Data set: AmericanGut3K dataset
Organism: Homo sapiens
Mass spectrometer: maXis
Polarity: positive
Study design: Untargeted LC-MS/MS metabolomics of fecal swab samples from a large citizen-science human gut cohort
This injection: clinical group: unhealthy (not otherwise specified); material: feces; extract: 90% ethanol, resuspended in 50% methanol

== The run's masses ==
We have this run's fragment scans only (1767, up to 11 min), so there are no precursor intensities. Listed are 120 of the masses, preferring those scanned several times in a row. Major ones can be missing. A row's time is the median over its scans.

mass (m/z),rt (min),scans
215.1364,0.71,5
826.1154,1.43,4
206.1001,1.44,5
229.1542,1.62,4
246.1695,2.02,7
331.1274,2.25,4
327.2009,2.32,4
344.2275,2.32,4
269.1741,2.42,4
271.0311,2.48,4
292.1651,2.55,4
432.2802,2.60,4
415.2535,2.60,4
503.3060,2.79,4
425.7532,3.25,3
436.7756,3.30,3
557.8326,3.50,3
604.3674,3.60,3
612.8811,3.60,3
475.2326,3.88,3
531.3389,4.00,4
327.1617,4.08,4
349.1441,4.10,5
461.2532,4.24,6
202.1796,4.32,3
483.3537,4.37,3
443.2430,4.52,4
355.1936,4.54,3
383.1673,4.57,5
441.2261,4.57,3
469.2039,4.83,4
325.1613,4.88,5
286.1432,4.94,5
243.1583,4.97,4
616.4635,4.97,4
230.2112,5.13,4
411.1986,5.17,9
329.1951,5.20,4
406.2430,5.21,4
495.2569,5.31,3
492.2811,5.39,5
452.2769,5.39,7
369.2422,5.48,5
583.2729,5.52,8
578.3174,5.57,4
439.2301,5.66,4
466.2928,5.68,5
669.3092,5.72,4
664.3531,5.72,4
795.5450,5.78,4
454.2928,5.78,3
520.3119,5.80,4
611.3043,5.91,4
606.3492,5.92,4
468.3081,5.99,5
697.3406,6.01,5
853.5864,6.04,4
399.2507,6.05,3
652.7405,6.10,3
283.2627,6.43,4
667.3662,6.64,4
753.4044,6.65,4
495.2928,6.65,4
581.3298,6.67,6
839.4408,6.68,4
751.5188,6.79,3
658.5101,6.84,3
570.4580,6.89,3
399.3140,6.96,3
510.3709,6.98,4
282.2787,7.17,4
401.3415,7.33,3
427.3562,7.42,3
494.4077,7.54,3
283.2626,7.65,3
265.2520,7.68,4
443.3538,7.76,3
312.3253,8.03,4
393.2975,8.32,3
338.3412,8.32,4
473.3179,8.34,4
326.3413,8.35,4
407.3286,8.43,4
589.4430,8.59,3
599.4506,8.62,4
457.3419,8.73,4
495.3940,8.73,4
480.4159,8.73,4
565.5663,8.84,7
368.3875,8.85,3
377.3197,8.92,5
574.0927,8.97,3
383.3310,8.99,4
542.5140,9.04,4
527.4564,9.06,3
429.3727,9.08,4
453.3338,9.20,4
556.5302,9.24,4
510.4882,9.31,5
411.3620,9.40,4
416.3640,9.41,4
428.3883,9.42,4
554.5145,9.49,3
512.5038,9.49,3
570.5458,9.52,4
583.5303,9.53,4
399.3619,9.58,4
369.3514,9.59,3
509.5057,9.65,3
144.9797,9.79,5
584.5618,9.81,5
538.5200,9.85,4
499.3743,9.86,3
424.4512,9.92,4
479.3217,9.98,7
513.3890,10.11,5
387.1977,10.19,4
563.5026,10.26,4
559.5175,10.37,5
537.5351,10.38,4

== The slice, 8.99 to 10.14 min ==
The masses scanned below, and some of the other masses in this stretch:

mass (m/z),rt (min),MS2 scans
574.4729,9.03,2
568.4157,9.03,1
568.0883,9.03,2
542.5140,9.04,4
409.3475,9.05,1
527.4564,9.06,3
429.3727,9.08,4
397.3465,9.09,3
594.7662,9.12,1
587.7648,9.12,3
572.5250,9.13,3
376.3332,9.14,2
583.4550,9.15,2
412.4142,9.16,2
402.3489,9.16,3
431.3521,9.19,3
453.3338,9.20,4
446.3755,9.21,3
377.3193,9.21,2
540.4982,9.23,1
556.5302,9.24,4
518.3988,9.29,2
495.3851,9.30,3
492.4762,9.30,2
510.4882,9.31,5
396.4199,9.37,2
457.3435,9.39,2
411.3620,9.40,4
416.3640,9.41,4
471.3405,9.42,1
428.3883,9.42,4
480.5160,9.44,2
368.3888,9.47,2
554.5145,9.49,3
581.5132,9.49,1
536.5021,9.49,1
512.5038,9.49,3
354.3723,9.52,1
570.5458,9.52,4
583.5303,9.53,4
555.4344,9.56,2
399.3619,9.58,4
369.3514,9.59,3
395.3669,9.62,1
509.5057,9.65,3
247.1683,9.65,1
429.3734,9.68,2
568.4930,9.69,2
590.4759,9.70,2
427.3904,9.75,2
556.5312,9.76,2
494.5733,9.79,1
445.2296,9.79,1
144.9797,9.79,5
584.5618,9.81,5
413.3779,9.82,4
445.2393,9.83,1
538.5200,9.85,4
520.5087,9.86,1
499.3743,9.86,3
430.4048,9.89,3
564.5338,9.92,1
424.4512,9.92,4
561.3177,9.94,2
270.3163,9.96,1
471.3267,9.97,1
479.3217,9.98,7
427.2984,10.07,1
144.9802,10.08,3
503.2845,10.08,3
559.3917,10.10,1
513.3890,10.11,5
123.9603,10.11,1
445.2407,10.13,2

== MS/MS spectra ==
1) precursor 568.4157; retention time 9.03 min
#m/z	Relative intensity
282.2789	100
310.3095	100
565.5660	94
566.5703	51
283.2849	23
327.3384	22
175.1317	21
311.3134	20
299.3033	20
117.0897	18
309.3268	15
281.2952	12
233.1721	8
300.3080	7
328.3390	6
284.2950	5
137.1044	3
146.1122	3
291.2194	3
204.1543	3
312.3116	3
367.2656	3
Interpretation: Best ion formula, uncertain: C32H58NO7+. A better scan would help confirm this.

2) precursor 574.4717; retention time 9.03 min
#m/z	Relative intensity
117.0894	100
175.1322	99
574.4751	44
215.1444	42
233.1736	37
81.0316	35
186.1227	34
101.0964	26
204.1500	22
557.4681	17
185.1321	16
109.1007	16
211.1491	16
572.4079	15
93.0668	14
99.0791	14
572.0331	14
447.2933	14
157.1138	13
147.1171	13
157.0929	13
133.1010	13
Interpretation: By mass alone: 147.1171 C11H15+, 133.1010 C10H13+, 109.1007 C8H13+, 101.0964 C6H13O+.

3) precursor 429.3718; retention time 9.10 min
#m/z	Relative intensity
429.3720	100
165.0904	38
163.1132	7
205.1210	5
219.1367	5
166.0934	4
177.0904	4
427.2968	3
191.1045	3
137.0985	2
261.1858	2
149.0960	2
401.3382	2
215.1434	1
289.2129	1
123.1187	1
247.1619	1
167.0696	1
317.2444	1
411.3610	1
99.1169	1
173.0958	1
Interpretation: Ion formula C29H49O2+; adduct and structure open.
Fragment ions:
m/z 149.0960 C10H13O+
m/z 165.0904 C10H13O2+
m/z 177.0904 C11H13O2+
m/z 191.1045 C12H15O2+
m/z 205.1210 C13H17O2+
m/z 219.1367 C14H19O2+
m/z 401.3382 C27H45O2+
m/z 429.3720 C29H49O2+ (precursor)

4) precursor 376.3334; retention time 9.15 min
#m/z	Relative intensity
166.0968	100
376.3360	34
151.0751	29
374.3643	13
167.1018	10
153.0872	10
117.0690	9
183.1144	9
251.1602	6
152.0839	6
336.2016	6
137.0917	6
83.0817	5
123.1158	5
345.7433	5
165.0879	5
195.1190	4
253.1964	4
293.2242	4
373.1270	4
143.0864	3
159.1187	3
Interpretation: By mass alone: 123.1158 C9H15+, 117.0690 C9H9+.

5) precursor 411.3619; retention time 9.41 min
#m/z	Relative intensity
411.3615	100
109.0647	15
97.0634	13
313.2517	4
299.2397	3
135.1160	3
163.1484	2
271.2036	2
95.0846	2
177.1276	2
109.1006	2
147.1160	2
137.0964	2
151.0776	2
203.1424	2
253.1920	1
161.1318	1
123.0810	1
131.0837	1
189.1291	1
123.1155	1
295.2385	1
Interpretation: Ion formula C29H47O+; adduct and structure open.
Fragment ions:
m/z 95.0846 C7H11+
m/z 97.0634 C6H9O+
m/z 109.0647 C7H9O+
m/z 109.1006 C8H13+
m/z 123.0810 C8H11O+
m/z 123.1155 C9H15+
m/z 131.0837 C10H11+
m/z 135.1160 C10H15+
m/z 137.0964 C9H13O+
m/z 147.1160 C11H15+
m/z 161.1318 C12H17+
m/z 163.1484 C12H19+
m/z 177.1276 C12H17O+
m/z 203.1424 C14H19O+
m/z 253.1920 C19H25+
m/z 271.2036 C19H27O+
m/z 295.2385 C22H31+
m/z 313.2517 C22H33O+
m/z 411.3615 C29H47O+ (precursor)

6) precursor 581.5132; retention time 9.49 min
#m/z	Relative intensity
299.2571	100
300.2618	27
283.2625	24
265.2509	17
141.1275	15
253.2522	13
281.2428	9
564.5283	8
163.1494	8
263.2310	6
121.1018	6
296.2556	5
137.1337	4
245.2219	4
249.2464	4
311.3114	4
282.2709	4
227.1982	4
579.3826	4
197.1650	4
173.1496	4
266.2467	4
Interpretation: Best ion formula, uncertain: C36H69O5+. A better scan would help confirm this.
Fragment ions:
m/z 141.1275 C9H17O+
m/z 227.1982 C14H27O2+
m/z 253.2522 C17H33O+
m/z 265.2509 C18H33O+
m/z 283.2625 C18H35O2+
m/z 299.2571 C18H35O3+

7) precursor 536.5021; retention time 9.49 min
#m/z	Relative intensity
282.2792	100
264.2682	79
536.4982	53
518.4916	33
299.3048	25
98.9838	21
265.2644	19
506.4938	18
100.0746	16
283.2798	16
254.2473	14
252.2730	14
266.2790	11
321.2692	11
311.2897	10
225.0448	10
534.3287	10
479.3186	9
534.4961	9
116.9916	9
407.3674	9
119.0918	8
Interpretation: Cer 18:1;O2/16:1, C34H65NO3, [M+H]+; ceramide by its class-specific fragments.
Fragment ions:
m/z 100.0746 C5H10NO+
m/z 254.2473 C16H32NO+
m/z 264.2682 C18H34N+
m/z 282.2792 C18H36NO+
m/z 506.4938 C33H64NO2+
m/z 518.4916 C34H64NO2+

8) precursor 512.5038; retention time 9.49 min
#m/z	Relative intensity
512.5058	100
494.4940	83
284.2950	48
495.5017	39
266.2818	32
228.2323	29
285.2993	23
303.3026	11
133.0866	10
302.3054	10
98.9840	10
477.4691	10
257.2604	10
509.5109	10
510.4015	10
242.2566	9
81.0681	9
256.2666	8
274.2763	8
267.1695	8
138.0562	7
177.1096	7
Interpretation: Mass differences fit H2O to 494.4940. Formula candidates: C32H66NO3+ 0.95. The first would be C32H65NO3 as [M+H]+. If C32H66NO3+: assigned product ions: 494.4940 C32H64NO2+, 302.3054 C18H40NO2+, 284.2950 C18H38NO+, 266.2818 C18H36N+, 228.2323 C14H30NO+. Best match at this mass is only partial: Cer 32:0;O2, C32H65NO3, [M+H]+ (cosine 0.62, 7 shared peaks).

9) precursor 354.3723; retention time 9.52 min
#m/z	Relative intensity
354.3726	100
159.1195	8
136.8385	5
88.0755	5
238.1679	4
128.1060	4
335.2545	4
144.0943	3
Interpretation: Ion formula C23H48NO+; adduct and structure open. A better scan would help confirm this.

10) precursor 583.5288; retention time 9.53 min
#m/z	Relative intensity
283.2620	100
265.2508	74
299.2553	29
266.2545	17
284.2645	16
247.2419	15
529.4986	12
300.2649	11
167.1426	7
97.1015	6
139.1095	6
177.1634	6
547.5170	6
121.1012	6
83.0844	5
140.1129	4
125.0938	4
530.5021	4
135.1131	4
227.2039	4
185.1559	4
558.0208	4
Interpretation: C36H71O5+; most likely C36H70O5 as [M+H]+. No structure assigned.
Chance of each structure for C36H70O5 [M+H]+:
12-(12-hydroxyoctadecanoyloxy)octadecanoic acid, CCCCCCC(O)CCCCCCCCCCC(=O)OC(CCCCCC)CCCCCCCCCCC(=O)O 0.13
12-(7-hydroxyoctadecanoyloxy)octadecanoic acid, CCCCCCCCCCCC(O)CCCCCC(=O)OC(CCCCCC)CCCCCCCCCCC(=O)O 0.06
other 0.81
Fragment ions:
m/z 83.0844 C6H11+
m/z 97.1015 C7H13+
m/z 121.1012 C9H13+
m/z 167.1426 C11H19O+
m/z 177.1634 C13H21+
m/z 247.2419 C18H31+
m/z 265.2508 C18H33O+
m/z 283.2620 C18H35O2+
m/z 299.2553 C18H35O3+
m/z 529.4986 C36H65O2+

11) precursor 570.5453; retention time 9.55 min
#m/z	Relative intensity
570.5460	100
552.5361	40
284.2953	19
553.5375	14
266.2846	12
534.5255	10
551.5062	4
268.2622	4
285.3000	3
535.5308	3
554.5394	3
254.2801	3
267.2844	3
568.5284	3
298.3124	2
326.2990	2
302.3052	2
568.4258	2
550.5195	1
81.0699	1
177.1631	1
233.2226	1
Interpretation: Tentatively the lipid Cer 35:0;O3 (C35H71NO4, [M+H]+).
Fragment ions:
m/z 266.2846 C18H36N+
m/z 268.2622 C17H34NO+
m/z 284.2953 C18H38NO+
m/z 302.3052 C18H40NO2+
m/z 534.5255 C35H68NO2+
m/z 552.5361 C35H70NO3+
m/z 570.5460 C35H72NO4+ (precursor)

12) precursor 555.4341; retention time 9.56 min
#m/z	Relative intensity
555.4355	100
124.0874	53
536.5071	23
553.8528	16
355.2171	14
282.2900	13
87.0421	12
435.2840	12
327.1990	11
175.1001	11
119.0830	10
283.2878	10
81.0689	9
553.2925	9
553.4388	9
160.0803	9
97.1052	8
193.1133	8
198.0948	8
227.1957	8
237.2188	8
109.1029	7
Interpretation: By mass alone: 81.0689 C6H9+.

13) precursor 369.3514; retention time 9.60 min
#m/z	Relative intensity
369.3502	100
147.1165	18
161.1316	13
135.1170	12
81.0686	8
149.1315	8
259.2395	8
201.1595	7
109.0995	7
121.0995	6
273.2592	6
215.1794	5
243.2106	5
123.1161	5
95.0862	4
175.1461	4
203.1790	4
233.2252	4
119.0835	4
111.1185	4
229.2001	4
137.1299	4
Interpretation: Ion formula C27H45+; adduct and structure open. Likely class: Steroids and steroid derivatives.
Fragment ions:
m/z 81.0686 C6H9+
m/z 95.0862 C7H11+
m/z 109.0995 C8H13+
m/z 121.0995 C9H13+
m/z 123.1161 C9H15+
m/z 135.1170 C10H15+
m/z 147.1165 C11H15+
m/z 149.1315 C11H17+
m/z 161.1316 C12H17+
m/z 175.1461 C13H19+
m/z 203.1790 C15H23+
m/z 215.1794 C16H23+
m/z 233.2252 C17H29+
m/z 243.2106 C18H27+
m/z 259.2395 C19H31+
m/z 369.3502 C27H45+ (precursor)

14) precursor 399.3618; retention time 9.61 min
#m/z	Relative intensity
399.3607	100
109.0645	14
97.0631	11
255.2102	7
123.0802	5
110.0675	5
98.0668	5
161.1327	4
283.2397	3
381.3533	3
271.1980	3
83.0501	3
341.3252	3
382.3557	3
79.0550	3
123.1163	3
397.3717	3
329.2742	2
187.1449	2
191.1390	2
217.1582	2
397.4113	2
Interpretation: Ion formula C28H47O+; adduct and structure open.

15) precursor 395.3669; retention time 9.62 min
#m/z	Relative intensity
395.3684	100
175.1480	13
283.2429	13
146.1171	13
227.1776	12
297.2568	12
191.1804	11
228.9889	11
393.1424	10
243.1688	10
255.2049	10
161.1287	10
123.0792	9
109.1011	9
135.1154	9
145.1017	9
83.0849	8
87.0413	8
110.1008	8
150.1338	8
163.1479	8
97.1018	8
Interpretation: Ion formula C29H47+; adduct and structure open.

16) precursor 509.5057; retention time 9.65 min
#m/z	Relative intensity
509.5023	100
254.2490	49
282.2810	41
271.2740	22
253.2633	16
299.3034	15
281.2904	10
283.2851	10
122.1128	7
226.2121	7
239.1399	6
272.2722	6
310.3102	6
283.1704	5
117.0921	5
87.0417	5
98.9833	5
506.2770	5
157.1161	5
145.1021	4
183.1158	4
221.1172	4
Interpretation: Best ion formula, uncertain: C32H65N2O2+. A better scan would help confirm this.

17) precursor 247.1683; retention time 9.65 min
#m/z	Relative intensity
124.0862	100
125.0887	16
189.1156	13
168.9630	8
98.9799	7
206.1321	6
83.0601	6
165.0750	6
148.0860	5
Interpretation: Best ion formula, uncertain: C16H23O2+. A better scan would help confirm this. Much of the strong signal is not assigned to this ion.

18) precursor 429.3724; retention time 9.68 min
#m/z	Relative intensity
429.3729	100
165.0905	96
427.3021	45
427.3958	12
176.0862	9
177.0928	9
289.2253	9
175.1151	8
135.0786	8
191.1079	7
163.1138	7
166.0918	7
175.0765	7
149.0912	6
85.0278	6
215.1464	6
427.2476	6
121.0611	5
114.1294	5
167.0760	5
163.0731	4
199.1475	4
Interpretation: Ion formula C29H49O2+; adduct and structure open.
Fragment ions:
m/z 85.0278 C4H5O2+
m/z 135.0786 C9H11O+
m/z 165.0905 C10H13O2+
m/z 199.1475 C15H19+
m/z 429.3729 C29H49O2+ (precursor)

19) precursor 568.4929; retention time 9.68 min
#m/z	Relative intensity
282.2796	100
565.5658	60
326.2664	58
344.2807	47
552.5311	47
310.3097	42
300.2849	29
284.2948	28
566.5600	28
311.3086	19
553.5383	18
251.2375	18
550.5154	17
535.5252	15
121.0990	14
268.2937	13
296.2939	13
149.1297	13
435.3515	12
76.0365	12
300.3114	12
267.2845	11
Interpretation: Best ion formula, uncertain: C34H66NO5+.

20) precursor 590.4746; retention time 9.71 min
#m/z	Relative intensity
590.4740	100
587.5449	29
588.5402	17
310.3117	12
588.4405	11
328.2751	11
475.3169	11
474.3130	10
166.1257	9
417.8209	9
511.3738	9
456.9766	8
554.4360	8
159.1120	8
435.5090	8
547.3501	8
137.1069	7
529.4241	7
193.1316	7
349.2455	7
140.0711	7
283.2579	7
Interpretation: Best ion formula, uncertain: C36H64NO5+. A better scan would help confirm this.

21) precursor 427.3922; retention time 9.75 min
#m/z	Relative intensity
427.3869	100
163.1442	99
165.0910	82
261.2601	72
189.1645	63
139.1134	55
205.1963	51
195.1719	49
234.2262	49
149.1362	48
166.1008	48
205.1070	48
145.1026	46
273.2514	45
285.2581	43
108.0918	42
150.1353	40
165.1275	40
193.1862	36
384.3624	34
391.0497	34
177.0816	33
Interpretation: Best ion formula, uncertain: C30H51O+.

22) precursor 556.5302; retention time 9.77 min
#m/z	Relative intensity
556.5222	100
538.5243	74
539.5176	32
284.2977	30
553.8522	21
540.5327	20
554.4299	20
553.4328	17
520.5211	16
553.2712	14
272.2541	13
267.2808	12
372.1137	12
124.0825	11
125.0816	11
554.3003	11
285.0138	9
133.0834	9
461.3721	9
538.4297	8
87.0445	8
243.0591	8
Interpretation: By mass alone: 87.0445 C4H7O2+.

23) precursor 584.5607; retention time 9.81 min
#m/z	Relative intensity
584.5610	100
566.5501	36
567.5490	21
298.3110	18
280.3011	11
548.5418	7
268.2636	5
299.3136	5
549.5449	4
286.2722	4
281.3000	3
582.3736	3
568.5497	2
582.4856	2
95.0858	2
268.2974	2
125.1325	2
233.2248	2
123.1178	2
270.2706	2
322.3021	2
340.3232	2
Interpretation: C36H74NO4+; most likely C36H73NO4 as [M+H]+. No structure assigned.
Fragment ions:
m/z 95.0858 C7H11+
m/z 125.1325 C9H17+
m/z 233.2248 C17H29+
m/z 268.2636 C17H34NO+
m/z 268.2974 C18H38N+
m/z 286.2722 C17H36NO2+
m/z 298.3110 C19H40NO+
m/z 566.5501 C36H72NO3+
m/z 584.5610 C36H74NO4+ (precursor)

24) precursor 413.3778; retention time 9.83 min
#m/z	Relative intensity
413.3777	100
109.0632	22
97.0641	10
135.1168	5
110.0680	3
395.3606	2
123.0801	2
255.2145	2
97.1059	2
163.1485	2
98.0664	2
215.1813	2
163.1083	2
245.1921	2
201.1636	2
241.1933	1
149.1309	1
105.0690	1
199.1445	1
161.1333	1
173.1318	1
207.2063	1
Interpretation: Ion formula C29H49O+; adduct and structure open.
Chance of each structure for C29H48O [M+H]+:
CC(C)CCCC(C)C1CCC2C3C(CCC12C)C1(C)CCC(=O)C=C1CC3(C)C 0.09
CC(C)C(C)CCC(C)C1CCC2C3C(C)CC4=CC(=O)CCC4(C)C3CCC12C 0.06
other 0.85
Fragment ions:
m/z 97.0641 C6H9O+
m/z 105.0690 C8H9+
m/z 109.0632 C7H9O+
m/z 123.0801 C8H11O+
m/z 135.1168 C10H15+
m/z 149.1309 C11H17+
m/z 163.1485 C12H19+
m/z 173.1318 C13H17+
m/z 201.1636 C15H21+
m/z 241.1933 C18H25+
m/z 413.3777 C29H49O+ (precursor)

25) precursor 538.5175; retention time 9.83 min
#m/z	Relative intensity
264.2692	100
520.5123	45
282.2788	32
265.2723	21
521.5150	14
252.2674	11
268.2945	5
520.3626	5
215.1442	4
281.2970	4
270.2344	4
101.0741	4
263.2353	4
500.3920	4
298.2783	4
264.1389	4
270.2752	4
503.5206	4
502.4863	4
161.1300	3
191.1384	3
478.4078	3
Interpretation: Cer 18:1;O2/16:0, C34H67NO3, [M+H]+; ceramide by its class-specific fragments. Double-bond positions are not determined.
Fragment ions:
m/z 252.2674 C17H34N+
m/z 263.2353 C18H31O+
m/z 264.2692 C18H34N+
m/z 282.2788 C18H36NO+

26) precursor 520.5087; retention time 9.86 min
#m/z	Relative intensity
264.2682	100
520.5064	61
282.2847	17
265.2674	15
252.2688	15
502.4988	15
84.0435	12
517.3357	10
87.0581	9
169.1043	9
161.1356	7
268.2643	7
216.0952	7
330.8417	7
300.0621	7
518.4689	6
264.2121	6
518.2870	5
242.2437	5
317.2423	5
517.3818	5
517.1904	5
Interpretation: Comes out with scan 25, and together they fit one molecule, C34H67NO3, as [M+H]+ there and [M+H-H2O]+ here. That would make the ion C34H66NO2+.
Fragment ions:
m/z 84.0435 C4H6NO+
m/z 252.2688 C17H34N+
m/z 264.2682 C18H34N+
m/z 502.4988 C34H64NO+
m/z 520.5064 C34H66NO2+ (precursor)

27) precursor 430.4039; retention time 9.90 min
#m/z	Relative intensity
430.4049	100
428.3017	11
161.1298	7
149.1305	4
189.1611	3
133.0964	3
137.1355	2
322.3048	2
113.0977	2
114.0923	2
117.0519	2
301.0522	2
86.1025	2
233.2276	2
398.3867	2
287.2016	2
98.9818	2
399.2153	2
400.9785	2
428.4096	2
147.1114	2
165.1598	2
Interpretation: Best ion formula, uncertain: C29H52NO+.

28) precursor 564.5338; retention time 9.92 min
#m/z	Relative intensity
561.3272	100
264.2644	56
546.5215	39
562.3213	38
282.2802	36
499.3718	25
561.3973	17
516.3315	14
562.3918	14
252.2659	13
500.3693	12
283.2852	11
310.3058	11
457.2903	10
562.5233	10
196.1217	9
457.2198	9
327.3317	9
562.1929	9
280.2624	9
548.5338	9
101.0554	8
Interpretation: Lipid: Cer 18:1;O2/18:1 (C36H69NO3, [M+H]+).
Fragment ions:
m/z 252.2659 C17H34N+
m/z 280.2624 C18H34NO+
m/z 546.5215 C36H68NO2+

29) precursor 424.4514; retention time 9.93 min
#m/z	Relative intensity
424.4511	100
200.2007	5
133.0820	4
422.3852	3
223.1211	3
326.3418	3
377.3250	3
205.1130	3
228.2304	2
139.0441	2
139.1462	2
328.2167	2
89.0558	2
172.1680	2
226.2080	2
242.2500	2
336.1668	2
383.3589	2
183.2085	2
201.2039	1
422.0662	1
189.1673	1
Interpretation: Best ion formula, uncertain: C28H58NO+. A better scan would help confirm this.

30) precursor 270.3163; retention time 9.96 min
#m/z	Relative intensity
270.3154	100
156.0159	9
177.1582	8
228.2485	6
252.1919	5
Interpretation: Best ion formula, uncertain: C18H40N+.

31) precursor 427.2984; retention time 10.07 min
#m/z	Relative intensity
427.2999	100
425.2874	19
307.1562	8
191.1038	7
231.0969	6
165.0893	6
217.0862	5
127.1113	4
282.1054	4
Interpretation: Best ion formula, uncertain: C23H43N2O3S+. A better scan would help confirm this.

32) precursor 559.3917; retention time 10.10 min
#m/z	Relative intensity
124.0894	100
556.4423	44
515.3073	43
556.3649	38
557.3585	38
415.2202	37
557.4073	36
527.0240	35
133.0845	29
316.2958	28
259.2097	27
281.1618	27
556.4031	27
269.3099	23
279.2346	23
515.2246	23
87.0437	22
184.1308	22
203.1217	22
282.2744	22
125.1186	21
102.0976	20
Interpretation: By mass alone: 87.0437 C4H7O2+.

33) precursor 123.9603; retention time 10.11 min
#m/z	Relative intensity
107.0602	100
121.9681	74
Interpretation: Likely inorganic or metal-containing ion. A better scan would help confirm this.

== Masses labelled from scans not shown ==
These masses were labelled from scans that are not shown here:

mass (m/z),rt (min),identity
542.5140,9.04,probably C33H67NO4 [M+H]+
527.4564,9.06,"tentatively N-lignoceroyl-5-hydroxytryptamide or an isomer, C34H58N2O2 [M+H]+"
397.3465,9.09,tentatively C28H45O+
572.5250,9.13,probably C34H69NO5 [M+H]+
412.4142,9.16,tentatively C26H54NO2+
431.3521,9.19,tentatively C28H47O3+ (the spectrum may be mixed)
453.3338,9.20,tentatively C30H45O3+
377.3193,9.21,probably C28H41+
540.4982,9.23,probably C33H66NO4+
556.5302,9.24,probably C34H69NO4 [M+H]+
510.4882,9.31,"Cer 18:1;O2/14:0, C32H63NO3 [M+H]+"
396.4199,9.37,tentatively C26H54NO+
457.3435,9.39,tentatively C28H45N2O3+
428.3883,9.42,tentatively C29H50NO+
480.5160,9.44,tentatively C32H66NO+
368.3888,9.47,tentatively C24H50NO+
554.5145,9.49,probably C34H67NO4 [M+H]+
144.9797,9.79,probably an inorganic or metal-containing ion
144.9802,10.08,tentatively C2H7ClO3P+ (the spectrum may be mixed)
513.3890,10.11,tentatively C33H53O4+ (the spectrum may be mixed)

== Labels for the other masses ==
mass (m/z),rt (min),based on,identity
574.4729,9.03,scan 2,not assigned
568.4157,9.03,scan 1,tentatively C32H58NO7+
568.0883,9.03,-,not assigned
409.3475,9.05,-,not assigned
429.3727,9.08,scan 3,C29H49O2+
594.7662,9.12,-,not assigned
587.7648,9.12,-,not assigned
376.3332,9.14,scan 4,not assigned
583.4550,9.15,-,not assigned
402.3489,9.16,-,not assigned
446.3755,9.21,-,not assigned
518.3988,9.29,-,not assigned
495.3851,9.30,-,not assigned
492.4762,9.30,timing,probably [M+H-H2O]+ of the molecule that gives 510.4882 (Cer 18:1;O2/14:0)
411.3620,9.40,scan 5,C29H47O+
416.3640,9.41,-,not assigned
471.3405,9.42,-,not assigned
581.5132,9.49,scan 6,tentatively C36H69O5+
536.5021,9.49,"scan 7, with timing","Cer 18:1;O2/16:1, C34H65NO3 [M+H]+, though it may just be [M+H-H2O]+ of the molecule that gives 554.5145 (C34H67NO4)"
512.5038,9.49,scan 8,not assigned
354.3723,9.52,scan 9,probably C23H48NO+
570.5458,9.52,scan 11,"tentatively Cer 35:0;O3, C35H71NO4 [M+H]+"
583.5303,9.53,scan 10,probably C36H70O5 [M+H]+
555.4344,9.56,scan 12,not assigned
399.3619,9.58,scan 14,probably C28H47O+
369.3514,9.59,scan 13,C27H45+
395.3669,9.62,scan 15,probably C29H47+
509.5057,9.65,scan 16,tentatively C32H65N2O2+
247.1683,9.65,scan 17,tentatively C16H23O2+ (the spectrum may be mixed)
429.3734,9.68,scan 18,C29H49O2+
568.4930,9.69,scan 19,tentatively C34H66NO5+
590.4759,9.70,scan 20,tentatively C36H64NO5+
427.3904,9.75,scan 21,tentatively C30H51O+
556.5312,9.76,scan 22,not assigned
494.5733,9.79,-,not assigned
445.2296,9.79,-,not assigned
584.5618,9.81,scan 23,probably C36H73NO4 [M+H]+
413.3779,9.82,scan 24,C29H49O+
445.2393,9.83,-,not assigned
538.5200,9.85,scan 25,"Cer 18:1;O2/16:0, C34H67NO3 [M+H]+"
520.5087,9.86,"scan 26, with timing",probably [M+H-H2O]+ of the molecule that gives 538.5200 (Cer 18:1;O2/16:0)
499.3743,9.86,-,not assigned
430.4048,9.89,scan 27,tentatively C29H52NO+
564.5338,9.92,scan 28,"Cer 18:1;O2/18:1, C36H69NO3 [M+H]+"
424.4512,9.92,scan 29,tentatively C28H58NO+
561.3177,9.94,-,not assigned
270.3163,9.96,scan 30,tentatively C18H40N+
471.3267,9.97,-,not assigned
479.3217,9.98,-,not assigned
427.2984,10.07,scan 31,tentatively C23H43N2O3S+
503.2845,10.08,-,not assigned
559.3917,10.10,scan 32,not assigned
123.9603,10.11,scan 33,probably an inorganic or metal-containing ion
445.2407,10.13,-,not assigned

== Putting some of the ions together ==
- At 9.31 min, 2 masses probably come from one molecule, Cer 18:1;O2/14:0 (C32H63NO3): 510.4882 [M+H]+ and 492.4762 [M+H-H2O]+.
- At 9.85 min, 2 masses probably come from one molecule, Cer 18:1;O2/16:0 (C34H67NO3): 538.5200 [M+H]+ and 520.5087 [M+H-H2O]+.